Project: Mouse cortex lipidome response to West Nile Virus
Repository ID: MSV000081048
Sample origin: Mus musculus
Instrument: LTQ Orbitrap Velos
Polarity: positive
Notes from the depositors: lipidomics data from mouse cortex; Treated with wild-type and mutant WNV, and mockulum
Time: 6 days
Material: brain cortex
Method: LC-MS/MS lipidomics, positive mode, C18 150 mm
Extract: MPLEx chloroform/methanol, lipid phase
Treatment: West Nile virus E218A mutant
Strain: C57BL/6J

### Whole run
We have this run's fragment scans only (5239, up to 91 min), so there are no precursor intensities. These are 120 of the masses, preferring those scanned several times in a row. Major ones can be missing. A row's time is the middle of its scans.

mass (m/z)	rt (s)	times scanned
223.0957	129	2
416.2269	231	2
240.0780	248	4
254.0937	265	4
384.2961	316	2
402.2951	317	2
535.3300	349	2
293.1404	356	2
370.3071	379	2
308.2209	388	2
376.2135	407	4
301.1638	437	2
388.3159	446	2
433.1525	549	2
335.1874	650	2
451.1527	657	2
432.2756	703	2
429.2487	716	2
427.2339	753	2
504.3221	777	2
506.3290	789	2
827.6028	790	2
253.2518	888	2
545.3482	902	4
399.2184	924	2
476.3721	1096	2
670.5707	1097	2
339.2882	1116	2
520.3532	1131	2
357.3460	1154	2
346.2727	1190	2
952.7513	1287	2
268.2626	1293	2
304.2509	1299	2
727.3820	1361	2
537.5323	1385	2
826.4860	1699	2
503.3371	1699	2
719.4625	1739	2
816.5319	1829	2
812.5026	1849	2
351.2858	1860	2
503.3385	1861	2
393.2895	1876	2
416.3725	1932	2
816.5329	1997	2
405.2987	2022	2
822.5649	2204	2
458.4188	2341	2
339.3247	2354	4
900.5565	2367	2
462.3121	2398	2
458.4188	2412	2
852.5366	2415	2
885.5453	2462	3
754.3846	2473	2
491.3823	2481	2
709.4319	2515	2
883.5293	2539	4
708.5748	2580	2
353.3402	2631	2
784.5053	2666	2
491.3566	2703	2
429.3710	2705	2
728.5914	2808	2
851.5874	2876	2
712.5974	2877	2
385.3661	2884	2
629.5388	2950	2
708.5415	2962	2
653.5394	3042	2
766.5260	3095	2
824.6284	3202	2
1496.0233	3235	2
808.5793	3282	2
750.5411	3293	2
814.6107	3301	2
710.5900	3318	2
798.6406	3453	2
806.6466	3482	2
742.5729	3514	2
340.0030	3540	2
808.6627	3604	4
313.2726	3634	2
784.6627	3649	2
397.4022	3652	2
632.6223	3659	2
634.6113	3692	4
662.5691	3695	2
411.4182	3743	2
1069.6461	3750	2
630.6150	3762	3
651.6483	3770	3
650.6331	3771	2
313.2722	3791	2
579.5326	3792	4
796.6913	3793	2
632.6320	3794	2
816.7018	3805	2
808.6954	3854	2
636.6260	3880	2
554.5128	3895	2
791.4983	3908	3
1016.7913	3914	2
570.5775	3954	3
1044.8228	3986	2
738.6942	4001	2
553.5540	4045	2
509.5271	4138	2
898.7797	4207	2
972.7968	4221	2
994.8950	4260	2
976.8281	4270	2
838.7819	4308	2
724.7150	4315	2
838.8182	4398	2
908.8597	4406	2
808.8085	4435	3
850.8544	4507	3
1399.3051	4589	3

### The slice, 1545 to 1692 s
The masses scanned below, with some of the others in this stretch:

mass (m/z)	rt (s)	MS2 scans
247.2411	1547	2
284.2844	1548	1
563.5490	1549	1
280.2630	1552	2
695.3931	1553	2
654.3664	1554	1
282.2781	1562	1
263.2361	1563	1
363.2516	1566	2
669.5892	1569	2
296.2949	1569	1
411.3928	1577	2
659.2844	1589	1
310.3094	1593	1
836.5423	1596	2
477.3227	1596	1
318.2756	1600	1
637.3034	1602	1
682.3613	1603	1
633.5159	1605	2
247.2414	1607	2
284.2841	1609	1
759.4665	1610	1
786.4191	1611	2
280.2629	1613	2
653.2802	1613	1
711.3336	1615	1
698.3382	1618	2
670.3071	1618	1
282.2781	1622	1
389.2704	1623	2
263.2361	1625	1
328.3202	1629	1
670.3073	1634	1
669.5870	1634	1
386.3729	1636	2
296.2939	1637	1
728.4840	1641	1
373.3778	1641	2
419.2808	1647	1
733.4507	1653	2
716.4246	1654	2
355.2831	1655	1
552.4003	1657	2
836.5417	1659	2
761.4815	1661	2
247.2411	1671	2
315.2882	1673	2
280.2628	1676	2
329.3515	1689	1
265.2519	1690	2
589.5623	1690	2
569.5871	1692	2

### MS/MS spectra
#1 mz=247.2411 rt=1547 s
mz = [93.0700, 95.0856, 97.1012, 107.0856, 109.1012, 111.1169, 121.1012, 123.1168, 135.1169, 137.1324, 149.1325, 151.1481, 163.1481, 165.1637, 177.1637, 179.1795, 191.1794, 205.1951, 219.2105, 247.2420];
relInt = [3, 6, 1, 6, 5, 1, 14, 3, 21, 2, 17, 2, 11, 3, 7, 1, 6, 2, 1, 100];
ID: Ion formula C18H31+; adduct and structure open. Confidence 1.00.
Fragment ions: m/z 247.2420 precursor | m/z 205.1951 C15H25+ loss of C3H6 | m/z 191.1794 C14H23+ loss of C4H8 | m/z 179.1795 C13H23+ loss of C5H8 | m/z 177.1637 C13H21+ loss of C5H10 | m/z 165.1637 C12H21+ loss of C6H10 | m/z 163.1481 C12H19+ loss of C6H12 | m/z 151.1481 C11H19+ loss of C7H12 | m/z 149.1325 C11H17+ loss of C7H14 | m/z 137.1324 C10H17+ loss of C8H14 | m/z 135.1169 C10H15+ loss of C8H16 | m/z 123.1168 C9H15+ loss of C9H16 | m/z 121.1012 C9H13+ loss of C9H18 | m/z 109.1012 C8H13+ loss of C10H18 | m/z 107.0856 C8H11+ loss of C10H20 | m/z 97.1012 C7H13+ loss of C11H18 | m/z 95.0856 C7H11+ loss of C11H20 | m/z 93.0700 C7H9+ loss of C11H22

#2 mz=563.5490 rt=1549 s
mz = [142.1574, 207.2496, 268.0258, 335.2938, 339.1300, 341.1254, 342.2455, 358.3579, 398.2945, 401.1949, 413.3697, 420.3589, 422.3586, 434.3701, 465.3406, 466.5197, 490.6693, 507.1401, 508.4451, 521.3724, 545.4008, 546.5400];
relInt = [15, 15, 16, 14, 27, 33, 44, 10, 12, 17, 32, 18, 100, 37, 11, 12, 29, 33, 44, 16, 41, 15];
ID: Ion formula probably C36H71N2O2+. This ion alone may not settle the call.

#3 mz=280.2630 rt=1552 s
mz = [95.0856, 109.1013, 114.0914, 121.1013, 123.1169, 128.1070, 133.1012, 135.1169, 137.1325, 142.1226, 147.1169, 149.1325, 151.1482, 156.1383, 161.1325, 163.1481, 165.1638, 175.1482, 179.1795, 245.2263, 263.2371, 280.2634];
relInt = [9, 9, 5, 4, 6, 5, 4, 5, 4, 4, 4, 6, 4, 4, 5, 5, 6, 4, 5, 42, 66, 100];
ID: Ion formula C18H34NO+; adduct and structure open. Confidence 1.00. Likely class: Fatty Acyls.
Fragment ions: m/z 280.2634 precursor | m/z 263.2371 C18H31O+ loss of NH3 | m/z 245.2263 C18H29+ loss of H2O + NH3 | m/z 179.1795 C13H23+ loss of C5H11NO | m/z 165.1638 C12H21+ loss of C6H13NO | m/z 163.1481 C12H19+ loss of C6H15NO | m/z 156.1383 C9H18NO+ loss of C9H16 | m/z 151.1482 C11H19+ loss of C7H15NO | m/z 149.1325 C11H17+ loss of C7H17NO | m/z 147.1169 C11H15+ | m/z 142.1226 C8H16NO+ loss of C10H18 | m/z 137.1325 C10H17+ loss of C8H17NO | m/z 135.1169 C10H15+ loss of C8H19NO | m/z 133.1012 C10H13+ | m/z 128.1070 C7H14NO+ loss of C11H20 | m/z 123.1169 C9H15+ loss of C9H19NO | m/z 121.1013 C9H13+ loss of C9H21NO | m/z 114.0914 C6H12NO+ loss of C12H22 | m/z 109.1013 C8H13+ loss of C10H21NO | m/z 95.0856 C7H11+ loss of C11H23NO

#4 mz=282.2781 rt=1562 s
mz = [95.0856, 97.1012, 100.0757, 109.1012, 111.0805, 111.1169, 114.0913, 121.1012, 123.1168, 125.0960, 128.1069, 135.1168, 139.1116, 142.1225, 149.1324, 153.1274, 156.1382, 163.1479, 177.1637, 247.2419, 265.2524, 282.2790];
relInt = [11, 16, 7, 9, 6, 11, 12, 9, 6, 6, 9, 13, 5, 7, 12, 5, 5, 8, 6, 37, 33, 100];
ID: Tentatively the lipid FA 18:1 amide (C18H35NO, [M+H]+). Confidence 0.53.
Fragment ions: m/z 282.2790 precursor | m/z 265.2524 C18H33O+ loss of NH3 | m/z 247.2419 C18H31+ loss of H2O + NH3 | m/z 156.1382 C9H18NO+ loss of C9H18 | m/z 153.1274 C10H17O+ loss of C8H19N | m/z 149.1324 C11H17+ | m/z 142.1225 C8H16NO+ loss of C10H20 | m/z 139.1116 C9H15O+ loss of C9H21N | m/z 135.1168 C10H15+ | m/z 128.1069 C7H14NO+ loss of C11H22 | m/z 125.0960 C8H13O+ loss of C10H23N | m/z 123.1168 C9H15+ loss of C9H21NO | m/z 121.1012 C9H13+ | m/z 114.0913 C6H12NO+ loss of C12H24 | m/z 111.1169 C8H15+ loss of C10H21NO | m/z 111.0805 C7H11O+ loss of C11H25N | m/z 109.1012 C8H13+ loss of C10H23NO | m/z 100.0757 C5H10NO+ loss of C13H26 | m/z 97.1012 C7H13+ loss of C11H23NO | m/z 95.0856 C7H11+ loss of C11H25NO

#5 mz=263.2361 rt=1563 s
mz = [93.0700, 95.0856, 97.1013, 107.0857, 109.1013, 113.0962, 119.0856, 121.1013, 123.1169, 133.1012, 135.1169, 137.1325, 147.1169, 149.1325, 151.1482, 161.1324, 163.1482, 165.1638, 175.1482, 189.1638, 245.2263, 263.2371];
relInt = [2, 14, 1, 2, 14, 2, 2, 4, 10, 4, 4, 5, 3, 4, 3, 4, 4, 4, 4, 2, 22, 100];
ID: Ion formula C18H31O+; adduct and structure open. Confidence 1.00.
Fragment ions: m/z 263.2371 precursor | m/z 245.2263 C18H29+ loss of H2O | m/z 189.1638 C14H21+ loss of C4H10O | m/z 175.1482 C13H19+ loss of C5H12O | m/z 165.1638 C12H21+ loss of C6H10O | m/z 163.1482 C12H19+ loss of C6H12O | m/z 161.1324 C12H17+ loss of C6H14O | m/z 151.1482 C11H19+ loss of C7H12O | m/z 149.1325 C11H17+ loss of C7H14O | m/z 147.1169 C11H15+ loss of C7H16O | m/z 137.1325 C10H17+ loss of C8H14O | m/z 135.1169 C10H15+ loss of C8H16O | m/z 133.1012 C10H13+ loss of C8H18O | m/z 123.1169 C9H15+ loss of C9H16O | m/z 121.1013 C9H13+ loss of C9H18O | m/z 119.0856 C9H11+ loss of C9H20O | m/z 113.0962 C7H13O+ loss of C11H18 | m/z 109.1013 C8H13+ loss of C10H18O | m/z 107.0857 C8H11+ loss of C10H20O | m/z 97.1013 C7H13+ loss of C11H18O | m/z 95.0856 C7H11+ loss of C11H20O | m/z 93.0700 C7H9+ loss of C11H22O

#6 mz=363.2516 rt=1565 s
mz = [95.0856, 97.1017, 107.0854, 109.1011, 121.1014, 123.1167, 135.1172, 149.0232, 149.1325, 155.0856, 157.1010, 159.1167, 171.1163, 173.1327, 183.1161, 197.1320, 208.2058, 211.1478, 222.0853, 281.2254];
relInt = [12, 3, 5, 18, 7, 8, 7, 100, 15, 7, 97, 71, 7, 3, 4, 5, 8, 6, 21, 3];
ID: Likely formula C22H34O4 ([M+H]+, ion C22H35O4+). Confidence 0.92.
Fragment ions: m/z 197.1320 C15H17+ | m/z 171.1163 C13H15+ loss of C9H20O4 | m/z 159.1167 C12H15+ | m/z 157.1010 C12H13+ | m/z 155.0856 C12H11+ | m/z 149.1325 C11H17+ | m/z 149.0232 C8H5O3+ | m/z 135.1172 C10H15+ | m/z 123.1167 C9H15+ | m/z 121.1014 C9H13+ | m/z 109.1011 C8H13+ | m/z 107.0854 C8H11+ | m/z 95.0856 C7H11+

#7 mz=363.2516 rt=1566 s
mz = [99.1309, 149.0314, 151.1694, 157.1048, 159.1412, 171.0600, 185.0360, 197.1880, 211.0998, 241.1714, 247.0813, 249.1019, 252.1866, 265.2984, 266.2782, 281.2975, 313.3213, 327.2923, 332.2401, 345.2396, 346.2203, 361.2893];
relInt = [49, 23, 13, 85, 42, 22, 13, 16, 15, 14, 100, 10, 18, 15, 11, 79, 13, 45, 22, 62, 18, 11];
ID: Ion formula probably C22H35O4+. Some main peaks are unassigned, so the spectrum may be mixed.

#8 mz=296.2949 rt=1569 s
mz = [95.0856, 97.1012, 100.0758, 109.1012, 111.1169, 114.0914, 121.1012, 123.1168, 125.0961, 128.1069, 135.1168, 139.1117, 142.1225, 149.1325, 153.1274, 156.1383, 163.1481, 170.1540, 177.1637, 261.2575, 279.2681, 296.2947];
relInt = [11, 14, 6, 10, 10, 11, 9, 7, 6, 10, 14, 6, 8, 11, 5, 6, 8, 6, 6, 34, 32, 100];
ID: Ion formula probably C19H38NO+. Confidence 0.80.
Fragment ions: m/z 296.2947 precursor | m/z 279.2681 C19H35O+ loss of NH3 | m/z 261.2575 C19H33+ loss of H2O + NH3 | m/z 170.1540 C10H20NO+ loss of C9H18 | m/z 156.1383 C9H18NO+ loss of C10H20 | m/z 153.1274 C10H17O+ loss of C9H21N | m/z 149.1325 C11H17+ | m/z 142.1225 C8H16NO+ loss of C11H22 | m/z 139.1117 C9H15O+ loss of C10H23N | m/z 135.1168 C10H15+ | m/z 128.1069 C7H14NO+ loss of C12H24 | m/z 125.0961 C8H13O+ loss of C11H25N | m/z 123.1168 C9H15+ loss of C10H23NO | m/z 121.1012 C9H13+ | m/z 114.0914 C6H12NO+ loss of C13H26 | m/z 111.1169 C8H15+ loss of C11H23NO | m/z 109.1012 C8H13+ loss of C11H25NO | m/z 100.0758 C5H10NO+ loss of C14H28 | m/z 97.1012 C7H13+ loss of C12H25NO | m/z 95.0856 C7H11+

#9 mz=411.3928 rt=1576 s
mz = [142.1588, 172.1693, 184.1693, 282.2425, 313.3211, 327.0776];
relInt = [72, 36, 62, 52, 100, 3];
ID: Likely formula C25H50N2O2 ([M+H]+, ion C25H51N2O2+). Confidence 0.72.
Fragment ions: m/z 313.3211 C19H41N2O+ loss of C6H10O | m/z 282.2425 C17H32NO2+ loss of C8H19N | m/z 184.1693 C11H22NO+ | m/z 172.1693 C10H22NO+ | m/z 142.1588 C9H20N+

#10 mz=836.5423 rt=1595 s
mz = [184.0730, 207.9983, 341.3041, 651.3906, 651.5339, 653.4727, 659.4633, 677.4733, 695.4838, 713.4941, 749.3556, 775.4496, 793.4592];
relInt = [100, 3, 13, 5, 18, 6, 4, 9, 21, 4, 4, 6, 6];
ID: [M+H]+ of PS 40:6, C46H78NO10P. Confidence 0.92.
Fragment ions: m/z 695.4838 C36H72O10P+ loss of C10H7N | m/z 677.4733 C36H70O9P+ loss of C10H9NO | m/z 653.4727 C34H70O9P+ loss of C12H9NO | m/z 341.3041 C21H41O3+ | m/z 184.0730 C5H15NO4P+

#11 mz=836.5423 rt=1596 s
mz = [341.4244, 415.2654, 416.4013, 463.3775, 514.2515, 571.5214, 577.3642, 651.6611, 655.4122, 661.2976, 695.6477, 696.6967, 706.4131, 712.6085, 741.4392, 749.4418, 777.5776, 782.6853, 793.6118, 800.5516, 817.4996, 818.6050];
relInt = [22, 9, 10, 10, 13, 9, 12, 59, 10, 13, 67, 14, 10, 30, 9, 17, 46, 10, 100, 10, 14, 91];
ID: Ion formula C46H79NO10P+; adduct and structure open. A better scan would help confirm this. Some main peaks are unassigned, so the spectrum may be mixed.

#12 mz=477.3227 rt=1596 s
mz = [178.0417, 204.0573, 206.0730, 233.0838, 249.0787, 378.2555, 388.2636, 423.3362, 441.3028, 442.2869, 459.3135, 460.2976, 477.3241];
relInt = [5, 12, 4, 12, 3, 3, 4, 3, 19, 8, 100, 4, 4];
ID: Mass differences fit H2O to 459.3135, 2 H2O to 441.3028. Formula candidates: C28H46ClN2O2+ 0.62; C26H45N4O2S+ 0.22; C29H41N4O2+ 0.15. Top candidate: [M+H]+ of C28H45ClN2O2. Under C28H46ClN2O2+: assigned ions: 460.2976 C28H43ClNO2+, 459.3135 C28H44ClN2O+, 442.2869 C28H41ClNO+, 441.3028 C28H42ClN2+, 233.0838 C13H14ClN2+, 206.0730 C12H13ClN+, 204.0573 C12H11ClN+, 178.0417 C10H9ClN+. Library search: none.

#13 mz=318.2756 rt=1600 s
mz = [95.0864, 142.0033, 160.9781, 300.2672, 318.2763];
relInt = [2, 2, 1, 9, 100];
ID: Ion formula probably C19H37NNaO+. Confidence 0.80.
Fragment ions: m/z 318.2763 precursor | m/z 300.2672 C19H35NNa+ loss of H2O | m/z 95.0864 C7H11+
Structure candidates for C19H37NO [M+Na]+, most likely first: N-(14-methylpentadecyl)prop-2-enamide, C=CC(=O)NCCCCCCCCCCCCCC(C)C: 0.25 | N-hexadecylprop-2-enamide, C=CC(=O)NCCCCCCCCCCCCCCCC: 0.10 | not listed: 0.65

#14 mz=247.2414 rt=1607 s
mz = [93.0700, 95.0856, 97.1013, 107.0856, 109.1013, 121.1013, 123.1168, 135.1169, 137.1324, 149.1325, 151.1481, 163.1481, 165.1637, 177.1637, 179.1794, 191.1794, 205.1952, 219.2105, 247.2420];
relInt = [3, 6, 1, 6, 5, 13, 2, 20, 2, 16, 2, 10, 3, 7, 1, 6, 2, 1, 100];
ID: Ion formula C18H31+; adduct and structure open. Confidence 1.00.
Fragment ions: m/z 247.2420 precursor | m/z 205.1952 C15H25+ loss of C3H6 | m/z 191.1794 C14H23+ loss of C4H8 | m/z 177.1637 C13H21+ loss of C5H10 | m/z 165.1637 C12H21+ loss of C6H10 | m/z 163.1481 C12H19+ loss of C6H12 | m/z 151.1481 C11H19+ loss of C7H12 | m/z 149.1325 C11H17+ loss of C7H14 | m/z 137.1324 C10H17+ loss of C8H14 | m/z 135.1169 C10H15+ loss of C8H16 | m/z 123.1168 C9H15+ loss of C9H16 | m/z 121.1013 C9H13+ loss of C9H18 | m/z 109.1013 C8H13+ loss of C10H18 | m/z 107.0856 C8H11+ loss of C10H20 | m/z 97.1013 C7H13+ loss of C11H18 | m/z 95.0856 C7H11+ loss of C11H20 | m/z 93.0700 C7H9+ loss of C11H22

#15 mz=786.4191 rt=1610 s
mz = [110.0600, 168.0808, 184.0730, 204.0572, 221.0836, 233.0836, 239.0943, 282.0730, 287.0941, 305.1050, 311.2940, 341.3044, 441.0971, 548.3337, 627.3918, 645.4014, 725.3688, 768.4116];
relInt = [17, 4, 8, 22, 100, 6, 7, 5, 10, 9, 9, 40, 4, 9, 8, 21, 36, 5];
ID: Mass differences fit C2H8NO4P to 645.4014. Small ions: 110.0600 C6H8NO+. No formula scored well. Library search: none.

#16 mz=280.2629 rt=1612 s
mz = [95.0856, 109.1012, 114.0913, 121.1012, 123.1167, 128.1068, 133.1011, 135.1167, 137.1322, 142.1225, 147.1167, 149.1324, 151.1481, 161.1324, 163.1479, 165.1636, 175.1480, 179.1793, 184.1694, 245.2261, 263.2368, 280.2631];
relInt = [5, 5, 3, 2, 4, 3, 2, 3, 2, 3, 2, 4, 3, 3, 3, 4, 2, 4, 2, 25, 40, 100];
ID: Ion formula C18H34NO+; adduct and structure open. Confidence 1.00.
Fragment ions: m/z 280.2631 precursor | m/z 263.2368 C18H31O+ loss of NH3 | m/z 245.2261 C18H29+ loss of H2O + NH3 | m/z 184.1694 C11H22NO+ loss of C7H12 | m/z 179.1793 C13H23+ loss of C5H11NO | m/z 165.1636 C12H21+ loss of C6H13NO | m/z 163.1479 C12H19+ loss of C6H15NO | m/z 151.1481 C11H19+ loss of C7H15NO | m/z 149.1324 C11H17+ loss of C7H17NO | m/z 147.1167 C11H15+ | m/z 142.1225 C8H16NO+ loss of C10H18 | m/z 137.1322 C10H17+ loss of C8H17NO | m/z 135.1167 C10H15+ loss of C8H19NO | m/z 133.1011 C10H13+ | m/z 128.1068 C7H14NO+ loss of C11H20 | m/z 123.1167 C9H15+ loss of C9H19NO | m/z 121.1012 C9H13+ loss of C9H21NO | m/z 114.0913 C6H12NO+ loss of C12H22 | m/z 109.1012 C8H13+ loss of C10H21NO | m/z 95.0856 C7H11+ loss of C11H23NO

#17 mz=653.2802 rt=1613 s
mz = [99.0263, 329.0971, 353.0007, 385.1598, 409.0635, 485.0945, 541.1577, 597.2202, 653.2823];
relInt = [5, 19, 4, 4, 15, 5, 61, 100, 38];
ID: Mass differences fit C4H8 to 597.2202. Formula candidates: C36H42N2NaO8+ 0.14. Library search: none.

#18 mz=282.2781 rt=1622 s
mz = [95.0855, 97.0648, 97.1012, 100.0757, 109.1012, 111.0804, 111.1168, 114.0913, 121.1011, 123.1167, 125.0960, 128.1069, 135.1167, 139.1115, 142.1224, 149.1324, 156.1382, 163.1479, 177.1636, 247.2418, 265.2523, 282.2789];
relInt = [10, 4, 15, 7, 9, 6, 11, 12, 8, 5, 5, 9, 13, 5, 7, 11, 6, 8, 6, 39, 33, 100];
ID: Tentatively the lipid FA 18:1 amide (C18H35NO, [M+H]+). Confidence 0.53.
Fragment ions: m/z 282.2789 precursor | m/z 265.2523 C18H33O+ loss of NH3 | m/z 247.2418 C18H31+ loss of H2O + NH3 | m/z 156.1382 C9H18NO+ loss of C9H18 | m/z 149.1324 C11H17+ | m/z 142.1224 C8H16NO+ loss of C10H20 | m/z 139.1115 C9H15O+ loss of C9H21N | m/z 135.1167 C10H15+ | m/z 128.1069 C7H14NO+ loss of C11H22 | m/z 125.0960 C8H13O+ loss of C10H23N | m/z 123.1167 C9H15+ loss of C9H21NO | m/z 121.1011 C9H13+ | m/z 114.0913 C6H12NO+ loss of C12H24 | m/z 111.1168 C8H15+ loss of C10H21NO | m/z 111.0804 C7H11O+ loss of C11H25N | m/z 109.1012 C8H13+ loss of C10H23NO | m/z 100.0757 C5H10NO+ loss of C13H26 | m/z 97.1012 C7H13+ loss of C11H23NO | m/z 97.0648 C6H9O+ loss of C12H27N | m/z 95.0855 C7H11+ loss of C11H25NO

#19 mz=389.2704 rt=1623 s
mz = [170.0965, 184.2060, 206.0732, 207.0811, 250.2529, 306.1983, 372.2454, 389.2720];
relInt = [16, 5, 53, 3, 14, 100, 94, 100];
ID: Mass differences fit NH3 to 372.2454. Small ions: 170.0965 C12H12N+. Formula candidates: C24H38ClN2+ 0.47. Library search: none.

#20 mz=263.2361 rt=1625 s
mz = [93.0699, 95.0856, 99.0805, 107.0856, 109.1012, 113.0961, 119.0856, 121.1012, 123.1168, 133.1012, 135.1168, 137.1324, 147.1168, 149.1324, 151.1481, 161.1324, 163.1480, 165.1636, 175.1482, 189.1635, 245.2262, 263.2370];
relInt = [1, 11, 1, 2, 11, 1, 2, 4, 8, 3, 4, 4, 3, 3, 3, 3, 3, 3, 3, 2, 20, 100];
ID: Ion formula C18H31O+; adduct and structure open. Confidence 1.00.
Fragment ions: m/z 263.2370 precursor | m/z 245.2262 C18H29+ loss of H2O | m/z 189.1635 C14H21+ loss of C4H10O | m/z 175.1482 C13H19+ loss of C5H12O | m/z 165.1636 C12H21+ loss of C6H10O | m/z 163.1480 C12H19+ loss of C6H12O | m/z 161.1324 C12H17+ loss of C6H14O | m/z 151.1481 C11H19+ loss of C7H12O | m/z 149.1324 C11H17+ loss of C7H14O | m/z 147.1168 C11H15+ loss of C7H16O | m/z 137.1324 C10H17+ loss of C8H14O | m/z 135.1168 C10H15+ loss of C8H16O | m/z 133.1012 C10H13+ loss of C8H18O | m/z 123.1168 C9H15+ loss of C9H16O | m/z 121.1012 C9H13+ loss of C9H18O | m/z 119.0856 C9H11+ loss of C9H20O | m/z 113.0961 C7H13O+ loss of C11H18 | m/z 109.1012 C8H13+ loss of C10H18O | m/z 107.0856 C8H11+ loss of C10H20O | m/z 99.0805 C6H11O+ loss of C12H20 | m/z 95.0856 C7H11+ loss of C11H20O | m/z 93.0699 C7H9+ loss of C11H22O

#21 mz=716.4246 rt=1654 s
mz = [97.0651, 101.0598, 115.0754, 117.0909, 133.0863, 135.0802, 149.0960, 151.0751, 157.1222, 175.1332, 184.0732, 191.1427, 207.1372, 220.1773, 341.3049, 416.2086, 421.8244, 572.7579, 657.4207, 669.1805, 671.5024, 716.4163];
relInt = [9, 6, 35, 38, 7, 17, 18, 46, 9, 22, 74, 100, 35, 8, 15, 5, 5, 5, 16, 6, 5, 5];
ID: Level 3: PC 32:9 | C40H62NO8P | [M+H]+.
Fragment ions: m/z 341.3049 C21H41O3+ | m/z 207.1372 C13H19O2+ | m/z 191.1427 C13H19O+ | m/z 184.0732 C5H15NO4P+ | m/z 175.1332 C9H19O3+ | m/z 157.1222 C9H17O2+ | m/z 151.0751 C9H11O2+ | m/z 149.0960 C10H13O+ | m/z 135.0802 C9H11O+ | m/z 117.0909 C6H13O2+ | m/z 115.0754 C6H11O2+ | m/z 101.0598 C5H9O2+ | m/z 97.0651 C6H9O+

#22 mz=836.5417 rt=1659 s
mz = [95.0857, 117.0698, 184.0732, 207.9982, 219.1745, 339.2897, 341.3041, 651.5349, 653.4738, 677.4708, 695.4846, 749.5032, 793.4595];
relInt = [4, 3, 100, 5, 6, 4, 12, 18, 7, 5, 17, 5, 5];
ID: [M+H]+ of PS 40:6, C46H78NO10P. Confidence 0.91.
Fragment ions: m/z 695.4846 C36H72O10P+ loss of C10H7N | m/z 677.4708 C43H66O4P+ | m/z 653.4738 C34H70O9P+ loss of C12H9NO | m/z 341.3041 C21H41O3+ | m/z 219.1745 C15H23O+ | m/z 184.0732 C5H15NO4P+ | m/z 95.0857 C7H11+

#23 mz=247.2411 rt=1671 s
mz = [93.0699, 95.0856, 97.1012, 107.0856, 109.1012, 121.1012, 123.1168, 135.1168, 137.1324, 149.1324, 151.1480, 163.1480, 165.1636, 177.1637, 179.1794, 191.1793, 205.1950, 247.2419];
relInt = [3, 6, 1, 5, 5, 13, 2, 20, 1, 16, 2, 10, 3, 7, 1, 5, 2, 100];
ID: Ion formula C18H31+; adduct and structure open. Confidence 1.00.
Fragment ions: m/z 247.2419 precursor | m/z 205.1950 C15H25+ loss of C3H6 | m/z 191.1793 C14H23+ loss of C4H8 | m/z 179.1794 C13H23+ loss of C5H8 | m/z 177.1637 C13H21+ loss of C5H10 | m/z 165.1636 C12H21+ loss of C6H10 | m/z 163.1480 C12H19+ loss of C6H12 | m/z 151.1480 C11H19+ loss of C7H12 | m/z 149.1324 C11H17+ loss of C7H14 | m/z 137.1324 C10H17+ loss of C8H14 | m/z 135.1168 C10H15+ loss of C8H16 | m/z 123.1168 C9H15+ loss of C9H16 | m/z 121.1012 C9H13+ loss of C9H18 | m/z 109.1012 C8H13+ loss of C10H18 | m/z 107.0856 C8H11+ loss of C10H20 | m/z 97.1012 C7H13+ loss of C11H18 | m/z 95.0856 C7H11+ loss of C11H20 | m/z 93.0699 C7H9+ loss of C11H22

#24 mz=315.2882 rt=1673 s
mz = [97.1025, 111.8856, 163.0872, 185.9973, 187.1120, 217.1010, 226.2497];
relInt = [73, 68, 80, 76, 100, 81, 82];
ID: Ion formula probably C19H39O3+. A better scan would help confirm this.

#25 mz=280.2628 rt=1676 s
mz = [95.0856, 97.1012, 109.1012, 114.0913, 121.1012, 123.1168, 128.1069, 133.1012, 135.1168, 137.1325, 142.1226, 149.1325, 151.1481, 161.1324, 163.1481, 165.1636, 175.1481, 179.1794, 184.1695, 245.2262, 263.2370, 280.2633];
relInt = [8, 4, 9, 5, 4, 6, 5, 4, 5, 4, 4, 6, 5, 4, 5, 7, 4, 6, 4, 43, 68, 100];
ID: Ion formula C18H34NO+; adduct and structure open. Confidence 1.00.
Fragment ions: m/z 280.2633 precursor | m/z 263.2370 C18H31O+ loss of NH3 | m/z 245.2262 C18H29+ loss of H2O + NH3 | m/z 184.1695 C11H22NO+ loss of C7H12 | m/z 179.1794 C13H23+ loss of C5H11NO | m/z 165.1636 C12H21+ loss of C6H13NO | m/z 163.1481 C12H19+ loss of C6H15NO | m/z 151.1481 C11H19+ loss of C7H15NO | m/z 149.1325 C11H17+ loss of C7H17NO | m/z 142.1226 C8H16NO+ loss of C10H18 | m/z 137.1325 C10H17+ loss of C8H17NO | m/z 135.1168 C10H15+ loss of C8H19NO | m/z 133.1012 C10H13+ | m/z 128.1069 C7H14NO+ loss of C11H20 | m/z 123.1168 C9H15+ loss of C9H19NO | m/z 121.1012 C9H13+ loss of C9H21NO | m/z 114.0913 C6H12NO+ loss of C12H22 | m/z 109.1012 C8H13+ loss of C10H21NO | m/z 97.1012 C7H13+ loss of C11H21NO | m/z 95.0856 C7H11+ loss of C11H23NO

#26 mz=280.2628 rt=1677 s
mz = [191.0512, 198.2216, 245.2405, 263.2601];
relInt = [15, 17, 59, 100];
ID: Likely formula C18H33NO ([M+H]+, ion C18H34NO+). Confidence 0.77.
Fragment ions: m/z 198.2216 C13H28N+ loss of C5H6O

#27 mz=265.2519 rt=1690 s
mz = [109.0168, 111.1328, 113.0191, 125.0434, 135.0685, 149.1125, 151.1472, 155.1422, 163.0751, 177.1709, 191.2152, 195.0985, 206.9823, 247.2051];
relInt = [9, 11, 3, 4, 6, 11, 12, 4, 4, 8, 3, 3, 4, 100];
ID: Ion formula C18H33O+; adduct and structure open. A better scan would help confirm this. Some main peaks are unassigned, so the spectrum may be mixed.

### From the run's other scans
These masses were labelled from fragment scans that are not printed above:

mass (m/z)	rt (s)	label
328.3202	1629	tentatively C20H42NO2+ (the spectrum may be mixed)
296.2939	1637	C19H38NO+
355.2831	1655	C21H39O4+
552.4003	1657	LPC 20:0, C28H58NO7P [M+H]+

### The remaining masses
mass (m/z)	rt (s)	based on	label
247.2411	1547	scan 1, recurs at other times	C18H31+ (perhaps background, or a peak's tail)
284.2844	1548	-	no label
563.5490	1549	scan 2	tentatively C36H71N2O2+
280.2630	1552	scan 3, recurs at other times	C18H34NO+ (perhaps background, or a peak's tail)
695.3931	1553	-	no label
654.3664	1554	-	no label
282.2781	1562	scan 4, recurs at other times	tentatively FA 18:1 amide, C18H35NO [M+H]+, usually a lab contaminant (perhaps background, or a peak's tail)
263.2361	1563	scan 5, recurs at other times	C18H31O+ (perhaps background, or a peak's tail)
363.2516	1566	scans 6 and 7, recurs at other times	probably C22H34O4 [M+H]+ (perhaps background, or a peak's tail)
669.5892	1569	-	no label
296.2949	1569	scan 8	tentatively C19H38NO+
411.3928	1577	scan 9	probably C25H50N2O2 [M+H]+
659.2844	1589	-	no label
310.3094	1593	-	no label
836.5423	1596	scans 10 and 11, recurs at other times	PS 40:6, C46H78NO10P [M+H]+ (perhaps background, or a peak's tail)
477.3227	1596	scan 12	no label
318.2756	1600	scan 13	tentatively C19H37NNaO+
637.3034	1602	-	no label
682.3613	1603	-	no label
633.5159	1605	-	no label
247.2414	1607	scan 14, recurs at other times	C18H31+ (perhaps background, or a peak's tail)
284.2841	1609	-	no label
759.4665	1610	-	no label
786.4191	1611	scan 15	no label
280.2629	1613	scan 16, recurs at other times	C18H34NO+ (perhaps background, or a peak's tail)
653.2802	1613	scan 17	no label
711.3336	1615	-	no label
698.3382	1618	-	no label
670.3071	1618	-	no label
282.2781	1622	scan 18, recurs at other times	tentatively FA 18:1 amide, C18H35NO [M+H]+, usually a lab contaminant (perhaps background, or a peak's tail)
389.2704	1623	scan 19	no label
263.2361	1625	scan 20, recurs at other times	C18H31O+ (perhaps background, or a peak's tail)
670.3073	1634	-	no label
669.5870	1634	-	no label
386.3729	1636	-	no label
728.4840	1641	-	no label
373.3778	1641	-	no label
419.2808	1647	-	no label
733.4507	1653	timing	probably [M+NH4]+ of the molecule that gives 716.4246 (PC 32:9)
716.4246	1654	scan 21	PC 32:9, C40H62NO8P [M+H]+
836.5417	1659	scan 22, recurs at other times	PS 40:6, C46H78NO10P [M+H]+ (perhaps background, or a peak's tail)
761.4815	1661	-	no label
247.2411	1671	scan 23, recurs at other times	C18H31+ (perhaps background, or a peak's tail)
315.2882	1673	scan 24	tentatively C19H39O3+
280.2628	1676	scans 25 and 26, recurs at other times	probably C18H33NO [M+H]+ (perhaps background, or a peak's tail)
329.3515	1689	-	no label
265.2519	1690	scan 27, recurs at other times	probably C18H33O+ (the spectrum may be mixed) (perhaps background, or a peak's tail)
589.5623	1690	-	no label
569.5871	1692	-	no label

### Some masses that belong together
- At 1654 s, 2 masses probably come from one molecule, PC 32:9 (C40H62NO8P): 716.4246 [M+H]+ and 733.4507 [M+NH4]+.